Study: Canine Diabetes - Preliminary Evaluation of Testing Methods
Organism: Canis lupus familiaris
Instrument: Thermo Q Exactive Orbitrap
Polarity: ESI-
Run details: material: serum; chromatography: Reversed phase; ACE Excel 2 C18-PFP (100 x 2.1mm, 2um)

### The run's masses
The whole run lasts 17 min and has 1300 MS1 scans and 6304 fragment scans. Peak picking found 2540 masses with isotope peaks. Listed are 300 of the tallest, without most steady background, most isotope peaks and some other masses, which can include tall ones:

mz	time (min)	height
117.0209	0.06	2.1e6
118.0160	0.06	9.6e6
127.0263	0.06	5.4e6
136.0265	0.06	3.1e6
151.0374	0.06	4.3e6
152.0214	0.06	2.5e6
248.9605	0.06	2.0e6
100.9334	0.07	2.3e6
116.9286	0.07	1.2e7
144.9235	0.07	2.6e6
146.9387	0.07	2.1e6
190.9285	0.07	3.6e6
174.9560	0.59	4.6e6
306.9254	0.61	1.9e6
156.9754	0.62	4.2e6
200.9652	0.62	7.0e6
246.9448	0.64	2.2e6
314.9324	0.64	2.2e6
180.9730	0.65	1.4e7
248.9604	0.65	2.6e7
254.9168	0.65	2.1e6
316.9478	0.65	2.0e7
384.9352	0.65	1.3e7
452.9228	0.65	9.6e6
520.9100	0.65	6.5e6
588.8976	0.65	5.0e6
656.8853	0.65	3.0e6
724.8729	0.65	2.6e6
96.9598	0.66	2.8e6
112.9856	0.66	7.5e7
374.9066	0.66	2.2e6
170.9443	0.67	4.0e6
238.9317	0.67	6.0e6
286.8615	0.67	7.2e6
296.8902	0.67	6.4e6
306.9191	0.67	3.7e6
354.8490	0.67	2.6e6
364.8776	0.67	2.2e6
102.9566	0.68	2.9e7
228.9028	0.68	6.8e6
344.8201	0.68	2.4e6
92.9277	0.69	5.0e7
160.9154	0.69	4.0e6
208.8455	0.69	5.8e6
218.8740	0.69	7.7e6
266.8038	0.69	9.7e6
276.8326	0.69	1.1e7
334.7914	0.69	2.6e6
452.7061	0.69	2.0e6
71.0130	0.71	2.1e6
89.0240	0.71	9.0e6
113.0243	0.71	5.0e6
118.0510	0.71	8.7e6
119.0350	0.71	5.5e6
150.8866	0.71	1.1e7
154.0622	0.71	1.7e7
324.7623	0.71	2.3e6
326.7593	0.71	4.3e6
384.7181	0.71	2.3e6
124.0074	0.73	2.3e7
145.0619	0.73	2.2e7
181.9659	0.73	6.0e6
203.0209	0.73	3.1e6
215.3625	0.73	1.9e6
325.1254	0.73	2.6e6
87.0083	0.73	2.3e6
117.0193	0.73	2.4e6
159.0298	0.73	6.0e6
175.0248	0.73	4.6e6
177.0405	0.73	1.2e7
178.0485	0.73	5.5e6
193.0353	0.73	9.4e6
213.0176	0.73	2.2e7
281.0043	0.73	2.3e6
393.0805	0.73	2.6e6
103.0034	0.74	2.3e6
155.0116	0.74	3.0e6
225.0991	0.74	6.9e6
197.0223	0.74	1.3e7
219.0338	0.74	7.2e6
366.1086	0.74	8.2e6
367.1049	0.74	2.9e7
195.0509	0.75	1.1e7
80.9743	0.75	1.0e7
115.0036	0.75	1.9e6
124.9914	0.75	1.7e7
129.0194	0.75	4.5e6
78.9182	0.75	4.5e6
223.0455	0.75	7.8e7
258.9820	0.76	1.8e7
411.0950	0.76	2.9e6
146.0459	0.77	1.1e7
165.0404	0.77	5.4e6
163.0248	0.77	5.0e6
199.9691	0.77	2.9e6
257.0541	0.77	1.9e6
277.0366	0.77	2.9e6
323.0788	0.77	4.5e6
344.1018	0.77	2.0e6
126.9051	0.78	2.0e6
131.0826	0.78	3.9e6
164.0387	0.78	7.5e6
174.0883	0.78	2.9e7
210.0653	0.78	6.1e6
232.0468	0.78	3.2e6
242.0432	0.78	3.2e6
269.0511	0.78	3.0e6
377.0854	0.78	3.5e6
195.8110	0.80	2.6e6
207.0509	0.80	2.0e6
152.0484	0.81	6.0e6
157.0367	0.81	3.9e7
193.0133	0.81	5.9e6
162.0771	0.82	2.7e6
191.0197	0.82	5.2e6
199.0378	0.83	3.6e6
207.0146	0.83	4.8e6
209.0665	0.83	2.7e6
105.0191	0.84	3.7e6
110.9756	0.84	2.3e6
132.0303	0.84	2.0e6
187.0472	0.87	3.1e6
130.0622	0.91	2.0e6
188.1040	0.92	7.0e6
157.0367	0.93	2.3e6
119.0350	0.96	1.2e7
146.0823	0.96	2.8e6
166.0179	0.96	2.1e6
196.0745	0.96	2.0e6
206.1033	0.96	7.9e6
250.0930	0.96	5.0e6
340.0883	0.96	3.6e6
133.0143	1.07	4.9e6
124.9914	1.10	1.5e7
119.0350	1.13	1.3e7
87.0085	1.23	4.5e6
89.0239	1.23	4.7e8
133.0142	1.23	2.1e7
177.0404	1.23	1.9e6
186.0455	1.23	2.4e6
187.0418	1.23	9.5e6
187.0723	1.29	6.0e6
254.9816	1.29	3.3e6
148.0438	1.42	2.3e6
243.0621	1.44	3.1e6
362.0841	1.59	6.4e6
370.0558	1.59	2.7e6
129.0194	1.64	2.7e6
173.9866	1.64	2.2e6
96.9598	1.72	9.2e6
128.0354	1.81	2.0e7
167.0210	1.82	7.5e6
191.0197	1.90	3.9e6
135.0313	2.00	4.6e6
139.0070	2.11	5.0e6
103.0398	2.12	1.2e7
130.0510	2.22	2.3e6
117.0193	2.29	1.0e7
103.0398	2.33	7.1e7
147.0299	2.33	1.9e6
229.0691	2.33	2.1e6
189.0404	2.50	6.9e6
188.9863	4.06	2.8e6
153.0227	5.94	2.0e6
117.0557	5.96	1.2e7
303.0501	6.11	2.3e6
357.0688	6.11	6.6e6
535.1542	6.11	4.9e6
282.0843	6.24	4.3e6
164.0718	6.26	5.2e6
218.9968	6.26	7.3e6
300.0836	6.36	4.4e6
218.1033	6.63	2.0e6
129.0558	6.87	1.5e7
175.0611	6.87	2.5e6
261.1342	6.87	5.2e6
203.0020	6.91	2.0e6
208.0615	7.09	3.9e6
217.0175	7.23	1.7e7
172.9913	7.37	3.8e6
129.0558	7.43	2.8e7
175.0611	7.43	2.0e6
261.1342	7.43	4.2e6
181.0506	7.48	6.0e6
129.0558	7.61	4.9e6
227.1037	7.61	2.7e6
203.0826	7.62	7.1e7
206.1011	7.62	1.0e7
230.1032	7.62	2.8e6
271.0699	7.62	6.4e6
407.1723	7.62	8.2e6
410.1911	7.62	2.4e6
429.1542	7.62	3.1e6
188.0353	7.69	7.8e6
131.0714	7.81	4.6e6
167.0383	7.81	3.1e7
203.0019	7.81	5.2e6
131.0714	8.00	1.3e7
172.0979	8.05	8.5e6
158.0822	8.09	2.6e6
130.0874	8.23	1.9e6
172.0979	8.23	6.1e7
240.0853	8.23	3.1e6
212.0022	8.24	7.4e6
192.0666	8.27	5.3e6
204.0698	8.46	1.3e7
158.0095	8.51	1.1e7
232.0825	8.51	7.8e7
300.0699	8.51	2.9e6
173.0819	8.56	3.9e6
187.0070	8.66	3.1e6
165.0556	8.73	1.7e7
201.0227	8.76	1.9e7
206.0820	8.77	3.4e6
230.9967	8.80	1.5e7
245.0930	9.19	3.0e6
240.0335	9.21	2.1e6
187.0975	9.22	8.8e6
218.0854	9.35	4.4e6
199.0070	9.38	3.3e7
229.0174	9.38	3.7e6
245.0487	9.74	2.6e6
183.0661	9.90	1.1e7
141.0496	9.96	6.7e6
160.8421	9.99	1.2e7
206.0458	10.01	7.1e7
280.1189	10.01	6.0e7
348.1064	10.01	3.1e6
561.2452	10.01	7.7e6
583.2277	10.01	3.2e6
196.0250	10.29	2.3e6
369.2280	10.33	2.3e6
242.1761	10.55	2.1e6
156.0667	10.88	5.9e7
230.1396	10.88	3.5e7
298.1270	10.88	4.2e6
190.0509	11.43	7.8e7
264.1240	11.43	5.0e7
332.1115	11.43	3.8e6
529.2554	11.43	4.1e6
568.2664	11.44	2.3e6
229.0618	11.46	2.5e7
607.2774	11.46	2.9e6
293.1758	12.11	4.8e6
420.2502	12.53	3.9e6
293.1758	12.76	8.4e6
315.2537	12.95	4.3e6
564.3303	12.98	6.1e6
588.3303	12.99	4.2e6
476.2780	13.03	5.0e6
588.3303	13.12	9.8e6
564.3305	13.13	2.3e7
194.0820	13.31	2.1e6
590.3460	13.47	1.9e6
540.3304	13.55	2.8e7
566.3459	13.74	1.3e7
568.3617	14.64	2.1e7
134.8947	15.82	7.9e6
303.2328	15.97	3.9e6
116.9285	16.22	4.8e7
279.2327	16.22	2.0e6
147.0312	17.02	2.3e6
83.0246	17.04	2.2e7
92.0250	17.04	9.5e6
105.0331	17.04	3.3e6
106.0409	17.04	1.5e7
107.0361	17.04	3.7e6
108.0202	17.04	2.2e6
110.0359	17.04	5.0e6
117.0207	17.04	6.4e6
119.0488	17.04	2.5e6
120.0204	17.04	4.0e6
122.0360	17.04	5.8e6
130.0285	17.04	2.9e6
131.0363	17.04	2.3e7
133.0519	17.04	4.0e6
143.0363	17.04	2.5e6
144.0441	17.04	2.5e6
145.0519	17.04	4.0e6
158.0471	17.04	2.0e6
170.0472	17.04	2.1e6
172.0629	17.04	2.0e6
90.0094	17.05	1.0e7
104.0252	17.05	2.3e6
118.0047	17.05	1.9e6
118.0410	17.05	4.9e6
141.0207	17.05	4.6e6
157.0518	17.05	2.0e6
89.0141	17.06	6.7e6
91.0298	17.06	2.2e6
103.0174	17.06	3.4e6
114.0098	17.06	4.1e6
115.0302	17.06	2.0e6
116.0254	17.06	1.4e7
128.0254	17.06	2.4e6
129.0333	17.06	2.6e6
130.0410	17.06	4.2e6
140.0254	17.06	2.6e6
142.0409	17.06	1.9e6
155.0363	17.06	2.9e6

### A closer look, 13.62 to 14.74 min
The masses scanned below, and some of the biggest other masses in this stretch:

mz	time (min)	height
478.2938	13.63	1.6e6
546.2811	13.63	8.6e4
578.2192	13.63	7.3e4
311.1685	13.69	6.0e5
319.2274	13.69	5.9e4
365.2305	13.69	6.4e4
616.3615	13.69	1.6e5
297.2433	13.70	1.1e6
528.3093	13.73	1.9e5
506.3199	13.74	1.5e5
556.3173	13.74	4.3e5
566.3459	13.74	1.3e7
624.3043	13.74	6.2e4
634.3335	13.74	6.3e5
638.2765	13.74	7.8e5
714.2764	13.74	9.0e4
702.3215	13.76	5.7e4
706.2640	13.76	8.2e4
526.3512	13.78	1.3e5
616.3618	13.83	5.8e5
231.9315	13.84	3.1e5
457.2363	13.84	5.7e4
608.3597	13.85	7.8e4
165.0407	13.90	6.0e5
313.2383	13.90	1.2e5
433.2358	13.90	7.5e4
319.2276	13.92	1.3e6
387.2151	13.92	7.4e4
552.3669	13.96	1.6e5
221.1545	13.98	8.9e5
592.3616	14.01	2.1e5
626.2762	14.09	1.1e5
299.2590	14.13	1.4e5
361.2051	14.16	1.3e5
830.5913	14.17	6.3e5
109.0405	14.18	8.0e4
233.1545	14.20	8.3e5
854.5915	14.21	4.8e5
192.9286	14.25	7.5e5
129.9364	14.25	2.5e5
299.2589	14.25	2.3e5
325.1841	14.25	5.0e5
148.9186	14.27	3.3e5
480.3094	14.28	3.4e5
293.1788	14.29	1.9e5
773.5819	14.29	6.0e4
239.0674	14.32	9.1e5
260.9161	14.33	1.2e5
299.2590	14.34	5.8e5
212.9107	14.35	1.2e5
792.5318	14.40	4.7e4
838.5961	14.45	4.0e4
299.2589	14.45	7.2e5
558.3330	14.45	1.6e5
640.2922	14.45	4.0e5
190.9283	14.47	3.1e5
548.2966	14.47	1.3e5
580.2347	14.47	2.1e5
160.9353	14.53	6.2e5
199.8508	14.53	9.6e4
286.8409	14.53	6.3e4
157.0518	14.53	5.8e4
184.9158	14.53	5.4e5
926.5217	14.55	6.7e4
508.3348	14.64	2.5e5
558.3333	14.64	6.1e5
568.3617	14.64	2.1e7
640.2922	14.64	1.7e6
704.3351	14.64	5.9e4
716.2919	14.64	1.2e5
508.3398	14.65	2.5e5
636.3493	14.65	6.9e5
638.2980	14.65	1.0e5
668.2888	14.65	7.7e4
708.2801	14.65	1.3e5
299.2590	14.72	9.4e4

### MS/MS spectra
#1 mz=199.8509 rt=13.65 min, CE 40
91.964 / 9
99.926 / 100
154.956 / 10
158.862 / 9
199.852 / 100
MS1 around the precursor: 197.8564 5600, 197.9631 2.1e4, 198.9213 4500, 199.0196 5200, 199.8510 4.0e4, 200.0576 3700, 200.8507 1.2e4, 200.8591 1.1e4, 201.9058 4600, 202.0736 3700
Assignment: Reads as inorganic or metal-containing ion. (p = 0.65)

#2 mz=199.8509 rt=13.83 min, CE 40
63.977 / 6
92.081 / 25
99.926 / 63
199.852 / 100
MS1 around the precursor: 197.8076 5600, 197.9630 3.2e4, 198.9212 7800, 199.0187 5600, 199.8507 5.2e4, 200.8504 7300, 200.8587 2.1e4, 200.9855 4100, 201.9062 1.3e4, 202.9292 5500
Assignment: Reads as inorganic or metal-containing ion. This scan alone may not settle the call. (p = 0.78)

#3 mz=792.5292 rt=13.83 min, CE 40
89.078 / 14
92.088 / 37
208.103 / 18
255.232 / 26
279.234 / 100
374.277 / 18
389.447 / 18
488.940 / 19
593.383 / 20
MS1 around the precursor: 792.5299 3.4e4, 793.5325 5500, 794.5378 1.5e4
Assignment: Ion formula C42H80ClNO8P-; adduct and structure open. This scan alone may not settle the call.

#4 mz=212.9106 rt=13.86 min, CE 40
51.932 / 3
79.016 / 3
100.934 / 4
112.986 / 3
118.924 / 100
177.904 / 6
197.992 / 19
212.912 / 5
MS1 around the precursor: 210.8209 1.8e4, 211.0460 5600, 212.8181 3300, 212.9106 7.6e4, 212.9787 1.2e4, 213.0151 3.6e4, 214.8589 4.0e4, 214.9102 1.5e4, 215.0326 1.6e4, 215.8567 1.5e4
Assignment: Reads as inorganic or metal-containing ion. (p = 0.80)

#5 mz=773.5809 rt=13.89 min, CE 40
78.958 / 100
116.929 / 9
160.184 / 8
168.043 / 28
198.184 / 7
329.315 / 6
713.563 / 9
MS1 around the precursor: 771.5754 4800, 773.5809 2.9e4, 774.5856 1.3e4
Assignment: C42H82N2O8P-; most likely C41H81N2O6P as [M+HCOO]-. No structure assigned. (p = 0.94). Likely class: Sphingolipids.
Assigned peaks:
  168.043 C4H11NO4P-
  78.958 O3P-

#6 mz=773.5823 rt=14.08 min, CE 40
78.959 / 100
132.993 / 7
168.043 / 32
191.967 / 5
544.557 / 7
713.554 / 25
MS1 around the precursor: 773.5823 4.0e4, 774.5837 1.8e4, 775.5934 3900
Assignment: C42H82N2O8P-; most likely C41H81N2O6P as [M+HCOO]-. No structure assigned. (p = 0.99). Likely class: Sphingolipids.
Assigned peaks:
  168.043 C4H11NO4P-
  78.959 O3P-

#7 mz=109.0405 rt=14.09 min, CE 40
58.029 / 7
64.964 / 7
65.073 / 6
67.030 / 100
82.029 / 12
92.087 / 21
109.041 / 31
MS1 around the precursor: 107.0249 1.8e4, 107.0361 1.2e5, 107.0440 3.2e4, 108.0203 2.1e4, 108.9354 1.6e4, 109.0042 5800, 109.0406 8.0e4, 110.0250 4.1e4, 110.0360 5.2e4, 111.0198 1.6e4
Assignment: C5H5N2O-; most likely C5H6N2O as [M-H]-. No structure assigned. (p = 0.98).
Structure candidates for C5H6N2O [M-H]-, most likely first:
  N-[(Z)-2-cyanoethenyl]acetamide, CC(=O)NC=CC#N (0.43)
  N-(1-cyanoethenyl)acetamide, C=C(C#N)NC(C)=O (0.08)
  not listed (0.49)
Assigned peaks:
  109.041 C5H5N2O- precursor
  82.029 C4H4NO-
  67.030 C3H3N2-

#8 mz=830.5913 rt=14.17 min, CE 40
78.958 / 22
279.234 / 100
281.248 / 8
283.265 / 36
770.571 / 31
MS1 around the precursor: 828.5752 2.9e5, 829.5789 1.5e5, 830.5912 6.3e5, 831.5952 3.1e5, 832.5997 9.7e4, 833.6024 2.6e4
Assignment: phosphatidylcholine; PC 18:0_18:2; C44H84NO8P; [M+HCOO]-. Chain lengths come from the fragments; sn-positions and double-bond positions are open.
Assigned peaks:
  770.571 C43H81NO8P-
  283.265 C18H35O2-
  281.248 C18H33O2-
  279.234 C18H31O2-
  78.958 O3P-

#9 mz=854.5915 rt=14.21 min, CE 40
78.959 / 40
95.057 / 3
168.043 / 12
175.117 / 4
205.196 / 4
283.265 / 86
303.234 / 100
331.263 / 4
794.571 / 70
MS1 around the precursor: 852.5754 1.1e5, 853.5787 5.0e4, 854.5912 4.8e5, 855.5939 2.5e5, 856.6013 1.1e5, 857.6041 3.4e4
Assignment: Fragments are those of a phosphatidylcholine. Mass fits PC 18:0_20:4, C46H84NO8P, as [M+HCOO]-.
Assigned peaks:
  794.571 C45H81NO8P-
  331.263 C22H35O2-
  303.234 C20H31O2-
  168.043 C4H11NO4P-
  78.959 O3P-

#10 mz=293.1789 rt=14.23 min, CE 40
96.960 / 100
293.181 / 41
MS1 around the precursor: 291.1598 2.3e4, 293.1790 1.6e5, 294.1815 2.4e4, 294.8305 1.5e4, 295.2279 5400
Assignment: C14H29O4S-; most likely C14H30O4S as [M-H]-. No structure assigned. (p = 0.98). Likely class: Organic sulfuric acids and derivatives.
Assigned peaks:
  293.181 C14H29O4S- precursor
  96.960 HO4S-

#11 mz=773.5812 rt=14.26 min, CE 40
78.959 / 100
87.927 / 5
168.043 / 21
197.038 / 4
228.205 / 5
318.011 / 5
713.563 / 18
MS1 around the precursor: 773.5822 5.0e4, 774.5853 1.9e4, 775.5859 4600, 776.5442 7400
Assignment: C42H82N2O8P-; most likely C41H81N2O6P as [M+HCOO]-. No structure assigned. (p = 0.98). Likely class: Sphingolipids.
Assigned peaks:
  197.038 C9H10O3P-
  168.043 C4H11NO4P-
  78.959 O3P-

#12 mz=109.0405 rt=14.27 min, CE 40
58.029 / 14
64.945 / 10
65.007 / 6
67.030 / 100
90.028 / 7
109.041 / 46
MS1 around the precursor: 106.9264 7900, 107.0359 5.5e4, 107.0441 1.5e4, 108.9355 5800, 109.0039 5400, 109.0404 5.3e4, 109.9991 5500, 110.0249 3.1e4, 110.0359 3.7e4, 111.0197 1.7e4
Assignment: C5H5N2O-; most likely C5H6N2O as [M-H]-. No structure assigned. This scan alone may not settle the call. (p = 0.92).
Structure candidates for C5H6N2O [M-H]-, most likely first:
  N-[(Z)-2-cyanoethenyl]acetamide, CC(=O)NC=CC#N (0.39)
  N-(1-cyanoethenyl)acetamide, C=C(C#N)NC(C)=O (0.07)
  not listed (0.54)
Assigned peaks:
  109.041 C5H5N2O- precursor
  67.030 C3H3N2-

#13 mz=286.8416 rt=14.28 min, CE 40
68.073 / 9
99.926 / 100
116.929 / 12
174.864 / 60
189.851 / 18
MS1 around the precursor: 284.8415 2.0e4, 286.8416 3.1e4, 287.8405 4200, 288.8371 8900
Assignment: Reads as inorganic or metal-containing ion. (p = 0.80)

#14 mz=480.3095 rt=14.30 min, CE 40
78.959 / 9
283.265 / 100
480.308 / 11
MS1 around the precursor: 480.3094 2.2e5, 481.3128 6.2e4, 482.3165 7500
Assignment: Likely the lipid LPE 18:0 (C23H48NO7P, [M-H]-). (p = 0.72).
Assigned peaks:
  480.308 C23H47NO7P- precursor
  283.265 C18H35O2-
  78.959 O3P-

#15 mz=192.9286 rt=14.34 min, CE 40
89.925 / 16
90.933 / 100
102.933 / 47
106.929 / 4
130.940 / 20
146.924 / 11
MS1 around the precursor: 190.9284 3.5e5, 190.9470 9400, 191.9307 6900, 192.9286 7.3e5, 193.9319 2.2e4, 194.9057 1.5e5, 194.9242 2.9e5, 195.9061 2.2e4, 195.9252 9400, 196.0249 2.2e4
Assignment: Reads as inorganic or metal-containing ion. (p = 0.80)

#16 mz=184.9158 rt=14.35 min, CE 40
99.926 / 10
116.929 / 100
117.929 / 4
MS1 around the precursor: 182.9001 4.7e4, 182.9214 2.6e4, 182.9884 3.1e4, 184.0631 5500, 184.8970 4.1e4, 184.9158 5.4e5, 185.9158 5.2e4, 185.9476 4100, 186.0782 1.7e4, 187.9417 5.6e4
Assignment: Reads as inorganic or metal-containing ion. (p = 0.80)

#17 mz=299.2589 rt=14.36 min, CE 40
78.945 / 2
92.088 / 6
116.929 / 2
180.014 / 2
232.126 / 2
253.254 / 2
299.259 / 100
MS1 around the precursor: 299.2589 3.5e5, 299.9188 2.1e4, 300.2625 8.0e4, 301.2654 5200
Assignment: Tentative composition C18H35O3-.

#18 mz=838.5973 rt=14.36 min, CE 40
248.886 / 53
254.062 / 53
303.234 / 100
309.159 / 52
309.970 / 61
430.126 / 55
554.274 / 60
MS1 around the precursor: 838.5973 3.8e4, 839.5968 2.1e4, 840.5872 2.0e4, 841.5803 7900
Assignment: Tentative composition C47H85NO9P-. This scan alone may not settle the call.

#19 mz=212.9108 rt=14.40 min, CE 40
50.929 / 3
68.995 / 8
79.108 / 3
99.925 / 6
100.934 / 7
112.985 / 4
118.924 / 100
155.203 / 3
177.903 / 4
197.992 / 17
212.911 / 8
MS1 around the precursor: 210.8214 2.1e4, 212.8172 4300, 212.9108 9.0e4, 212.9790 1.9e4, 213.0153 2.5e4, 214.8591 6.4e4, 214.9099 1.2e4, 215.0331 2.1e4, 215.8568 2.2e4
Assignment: Reads as inorganic or metal-containing ion. (p = 0.80)

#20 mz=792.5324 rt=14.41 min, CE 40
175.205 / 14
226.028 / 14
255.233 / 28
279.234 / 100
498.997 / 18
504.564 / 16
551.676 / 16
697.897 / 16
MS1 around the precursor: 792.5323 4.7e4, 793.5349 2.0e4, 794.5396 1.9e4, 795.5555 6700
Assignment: Tentatively the lipid PC 34:2 (C42H80NO8P, [M+Cl]-). This scan alone may not settle the call. (p = 0.53).
Assigned peaks:
  279.234 C18H31O2-
  255.233 C16H31O2-

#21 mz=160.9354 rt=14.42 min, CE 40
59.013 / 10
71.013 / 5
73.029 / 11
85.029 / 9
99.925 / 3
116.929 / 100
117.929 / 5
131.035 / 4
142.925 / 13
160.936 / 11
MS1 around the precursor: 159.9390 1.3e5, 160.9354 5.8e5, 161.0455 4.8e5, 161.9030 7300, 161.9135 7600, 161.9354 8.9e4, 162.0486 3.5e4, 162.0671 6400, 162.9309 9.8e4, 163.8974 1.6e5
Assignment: Reads as inorganic or metal-containing ion. (p = 0.80)

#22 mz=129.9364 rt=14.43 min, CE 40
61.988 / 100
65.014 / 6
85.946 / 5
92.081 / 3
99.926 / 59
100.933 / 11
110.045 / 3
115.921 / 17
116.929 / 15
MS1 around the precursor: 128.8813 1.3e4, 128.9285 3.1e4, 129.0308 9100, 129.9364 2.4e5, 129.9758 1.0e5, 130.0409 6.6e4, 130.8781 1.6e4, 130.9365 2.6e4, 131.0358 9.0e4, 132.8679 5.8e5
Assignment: Reads as inorganic or metal-containing ion. (p = 0.80)

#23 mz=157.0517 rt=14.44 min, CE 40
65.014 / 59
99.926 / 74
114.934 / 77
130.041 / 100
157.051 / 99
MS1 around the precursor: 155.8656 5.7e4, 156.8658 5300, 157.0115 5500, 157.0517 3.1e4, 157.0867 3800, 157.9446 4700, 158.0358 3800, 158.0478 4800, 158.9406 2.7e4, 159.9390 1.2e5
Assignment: C8H5N4-; most likely C8H6N4 as [M-H]-. No structure assigned. This scan alone may not settle the call. (p = 0.87).
Structure candidates for C8H6N4 [M-H]-, most likely first:
  [3-(cyanoamino)phenyl]cyanamide, N#CNc1cccc(NC#N)c1 (0.12)
  [2-(cyanoamino)phenyl]cyanamide, N#CNc1ccccc1NC#N (0.07)
  not listed (0.81)
Assigned peaks:
  157.051 C8H5N4- precursor
  130.041 C7H4N3-
  65.014 C3HN2-

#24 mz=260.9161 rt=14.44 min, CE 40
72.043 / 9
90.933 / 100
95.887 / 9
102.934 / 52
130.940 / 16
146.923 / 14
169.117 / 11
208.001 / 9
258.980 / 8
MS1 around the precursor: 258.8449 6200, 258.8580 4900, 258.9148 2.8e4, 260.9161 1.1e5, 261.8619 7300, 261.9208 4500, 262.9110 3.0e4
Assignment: Reads as inorganic or metal-containing ion. (p = 0.80)

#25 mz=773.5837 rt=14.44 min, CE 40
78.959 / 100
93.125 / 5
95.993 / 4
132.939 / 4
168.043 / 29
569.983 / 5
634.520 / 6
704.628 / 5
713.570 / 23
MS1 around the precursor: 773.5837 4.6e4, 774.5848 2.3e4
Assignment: C42H82N2O8P-; most likely C41H81N2O6P as [M+HCOO]-. No structure assigned. (p = 0.98). Likely class: Sphingolipids.
Assigned peaks:
  634.520 C35H73NO6P-
  168.043 C4H11NO4P-
  78.959 O3P-

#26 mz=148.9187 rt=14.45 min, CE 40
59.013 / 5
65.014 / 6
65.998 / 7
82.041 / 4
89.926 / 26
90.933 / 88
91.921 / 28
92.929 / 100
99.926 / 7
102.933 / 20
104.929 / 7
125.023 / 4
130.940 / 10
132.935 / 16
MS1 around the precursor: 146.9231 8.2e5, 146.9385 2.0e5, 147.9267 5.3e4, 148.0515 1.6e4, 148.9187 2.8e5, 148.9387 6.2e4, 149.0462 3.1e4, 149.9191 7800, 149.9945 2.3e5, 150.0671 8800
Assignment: Reads as inorganic or metal-containing ion. (p = 0.80)

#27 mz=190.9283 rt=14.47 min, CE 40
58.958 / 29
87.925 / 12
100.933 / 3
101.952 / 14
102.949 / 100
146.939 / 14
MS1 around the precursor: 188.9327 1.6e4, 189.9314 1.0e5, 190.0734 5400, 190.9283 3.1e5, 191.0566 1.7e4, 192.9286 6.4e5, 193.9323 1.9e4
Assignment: Reads as inorganic or metal-containing ion. (p = 0.80)

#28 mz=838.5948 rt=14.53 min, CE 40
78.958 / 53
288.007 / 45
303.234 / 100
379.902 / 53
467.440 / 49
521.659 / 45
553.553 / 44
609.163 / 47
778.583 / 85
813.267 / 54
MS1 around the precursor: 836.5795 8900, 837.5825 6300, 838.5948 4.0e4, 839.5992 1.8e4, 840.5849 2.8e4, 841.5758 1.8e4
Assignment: Tentative composition C47H85NO9P-. This scan alone may not settle the call.

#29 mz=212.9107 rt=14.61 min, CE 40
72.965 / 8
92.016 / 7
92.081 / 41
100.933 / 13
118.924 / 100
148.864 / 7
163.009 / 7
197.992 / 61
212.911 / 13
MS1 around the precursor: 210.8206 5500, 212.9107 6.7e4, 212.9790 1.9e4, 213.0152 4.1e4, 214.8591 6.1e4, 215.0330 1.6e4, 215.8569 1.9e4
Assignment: Reads as inorganic or metal-containing ion. This scan alone may not settle the call. (p = 0.78)

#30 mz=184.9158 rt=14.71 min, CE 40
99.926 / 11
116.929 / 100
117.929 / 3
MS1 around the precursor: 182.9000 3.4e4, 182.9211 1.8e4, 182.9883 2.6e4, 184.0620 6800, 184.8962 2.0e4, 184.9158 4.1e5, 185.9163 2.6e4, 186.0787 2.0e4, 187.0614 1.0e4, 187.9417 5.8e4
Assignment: Reads as inorganic or metal-containing ion. (p = 0.80)

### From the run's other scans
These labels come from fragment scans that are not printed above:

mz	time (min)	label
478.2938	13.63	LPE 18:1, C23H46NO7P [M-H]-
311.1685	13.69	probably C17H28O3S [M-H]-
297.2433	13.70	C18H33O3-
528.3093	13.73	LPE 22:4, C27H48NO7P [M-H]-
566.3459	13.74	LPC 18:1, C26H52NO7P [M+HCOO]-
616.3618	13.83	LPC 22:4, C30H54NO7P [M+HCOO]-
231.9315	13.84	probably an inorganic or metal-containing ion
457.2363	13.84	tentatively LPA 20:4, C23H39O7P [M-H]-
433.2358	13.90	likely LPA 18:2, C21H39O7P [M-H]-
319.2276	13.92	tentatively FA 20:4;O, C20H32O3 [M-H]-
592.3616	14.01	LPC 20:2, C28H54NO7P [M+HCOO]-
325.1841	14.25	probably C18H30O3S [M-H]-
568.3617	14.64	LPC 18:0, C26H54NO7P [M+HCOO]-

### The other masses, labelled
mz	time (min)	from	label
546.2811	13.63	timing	probably [M-H+HCOONa]- of the molecule that gives 478.2938 (LPE 18:1)
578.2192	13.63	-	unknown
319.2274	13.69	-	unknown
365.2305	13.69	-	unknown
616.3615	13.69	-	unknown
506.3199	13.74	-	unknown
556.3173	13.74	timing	probably [M+Cl]- of the molecule that gives 566.3459 (LPC 18:1)
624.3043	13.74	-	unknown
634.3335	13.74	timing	probably [M+HCOO+HCOONa]- of the molecule that gives 566.3459 (LPC 18:1)
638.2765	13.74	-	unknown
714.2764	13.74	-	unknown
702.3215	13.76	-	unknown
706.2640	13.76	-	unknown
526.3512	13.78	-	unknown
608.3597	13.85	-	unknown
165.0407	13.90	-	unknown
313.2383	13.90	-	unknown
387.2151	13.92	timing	probably [M-H+HCOONa]- of the molecule that gives 319.2276 (tentatively FA 20:4;O)
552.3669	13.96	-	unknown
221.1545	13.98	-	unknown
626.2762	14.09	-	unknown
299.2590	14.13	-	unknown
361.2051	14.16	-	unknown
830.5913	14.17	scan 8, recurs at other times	PC 18:0_18:2, C44H84NO8P [M+HCOO]- (perhaps background, or a peak's tail)
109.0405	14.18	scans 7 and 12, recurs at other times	probably C5H6N2O [M-H]- (perhaps background, or a peak's tail)
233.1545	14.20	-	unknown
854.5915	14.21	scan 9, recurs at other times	PC 18:0_20:4, C46H84NO8P [M+HCOO]- (perhaps background, or a peak's tail)
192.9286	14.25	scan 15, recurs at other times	probably an inorganic or metal-containing ion (perhaps background, or a peak's tail)
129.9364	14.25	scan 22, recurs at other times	probably an inorganic or metal-containing ion (perhaps background, or a peak's tail)
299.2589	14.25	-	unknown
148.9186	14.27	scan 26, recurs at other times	probably an inorganic or metal-containing ion (perhaps background, or a peak's tail)
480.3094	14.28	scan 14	likely LPE 18:0, C23H48NO7P [M-H]-
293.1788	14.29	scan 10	probably C14H30O4S [M-H]-
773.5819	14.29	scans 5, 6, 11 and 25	probably C41H81N2O6P [M+HCOO]-
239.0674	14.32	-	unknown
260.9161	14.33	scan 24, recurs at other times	probably an inorganic or metal-containing ion (perhaps background, or a peak's tail)
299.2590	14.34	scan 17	tentatively C18H35O3-
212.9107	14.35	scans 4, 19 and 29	probably an inorganic or metal-containing ion
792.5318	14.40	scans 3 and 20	tentatively PC 34:2, C42H80NO8P [M+Cl]-
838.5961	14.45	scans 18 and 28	tentatively C47H85NO9P-
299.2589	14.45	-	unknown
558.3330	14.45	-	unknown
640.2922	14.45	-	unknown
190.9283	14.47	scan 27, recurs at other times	probably an inorganic or metal-containing ion (perhaps background, or a peak's tail)
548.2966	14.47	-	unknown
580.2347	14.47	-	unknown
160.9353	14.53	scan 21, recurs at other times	probably an inorganic or metal-containing ion (perhaps background, or a peak's tail)
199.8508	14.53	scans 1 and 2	probably an inorganic or metal-containing ion
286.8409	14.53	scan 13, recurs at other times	probably an inorganic or metal-containing ion (perhaps background, or a peak's tail)
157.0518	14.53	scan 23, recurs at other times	probably C8H6N4 [M-H]- (perhaps background, or a peak's tail)
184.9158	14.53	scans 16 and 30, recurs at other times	probably an inorganic or metal-containing ion (perhaps background, or a peak's tail)
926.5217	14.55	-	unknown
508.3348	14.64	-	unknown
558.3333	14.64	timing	probably [M+Cl]- of the molecule that gives 568.3617 (LPC 18:0)
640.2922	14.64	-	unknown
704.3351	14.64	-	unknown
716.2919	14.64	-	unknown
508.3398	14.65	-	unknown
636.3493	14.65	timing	probably [M+HCOO+HCOONa]- of the molecule that gives 568.3617 (LPC 18:0)
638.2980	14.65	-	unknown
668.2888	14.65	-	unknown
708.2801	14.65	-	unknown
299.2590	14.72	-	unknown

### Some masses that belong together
- At 13.63 min, 2 masses probably come from one molecule, LPE 18:1 (C23H46NO7P): 478.2938 [M-H]- and 546.2811 [M-H+HCOONa]-.
- At 13.74 min, 3 masses probably come from one molecule, LPC 18:1 (C26H52NO7P): 566.3459 [M+HCOO]-, 556.3173 [M+Cl]- and 634.3335 [M+HCOO+HCOONa]-.
- At 13.92 min, 2 masses probably come from one molecule, tentatively FA 20:4;O (C20H32O3): 319.2276 [M-H]- and 387.2151 [M-H+HCOONa]-.
- At 14.64 min, 3 masses probably come from one molecule, LPC 18:0 (C26H54NO7P): 568.3617 [M+HCOO]-, 558.3333 [M+Cl]- and 636.3493 [M+HCOO+HCOONa]-.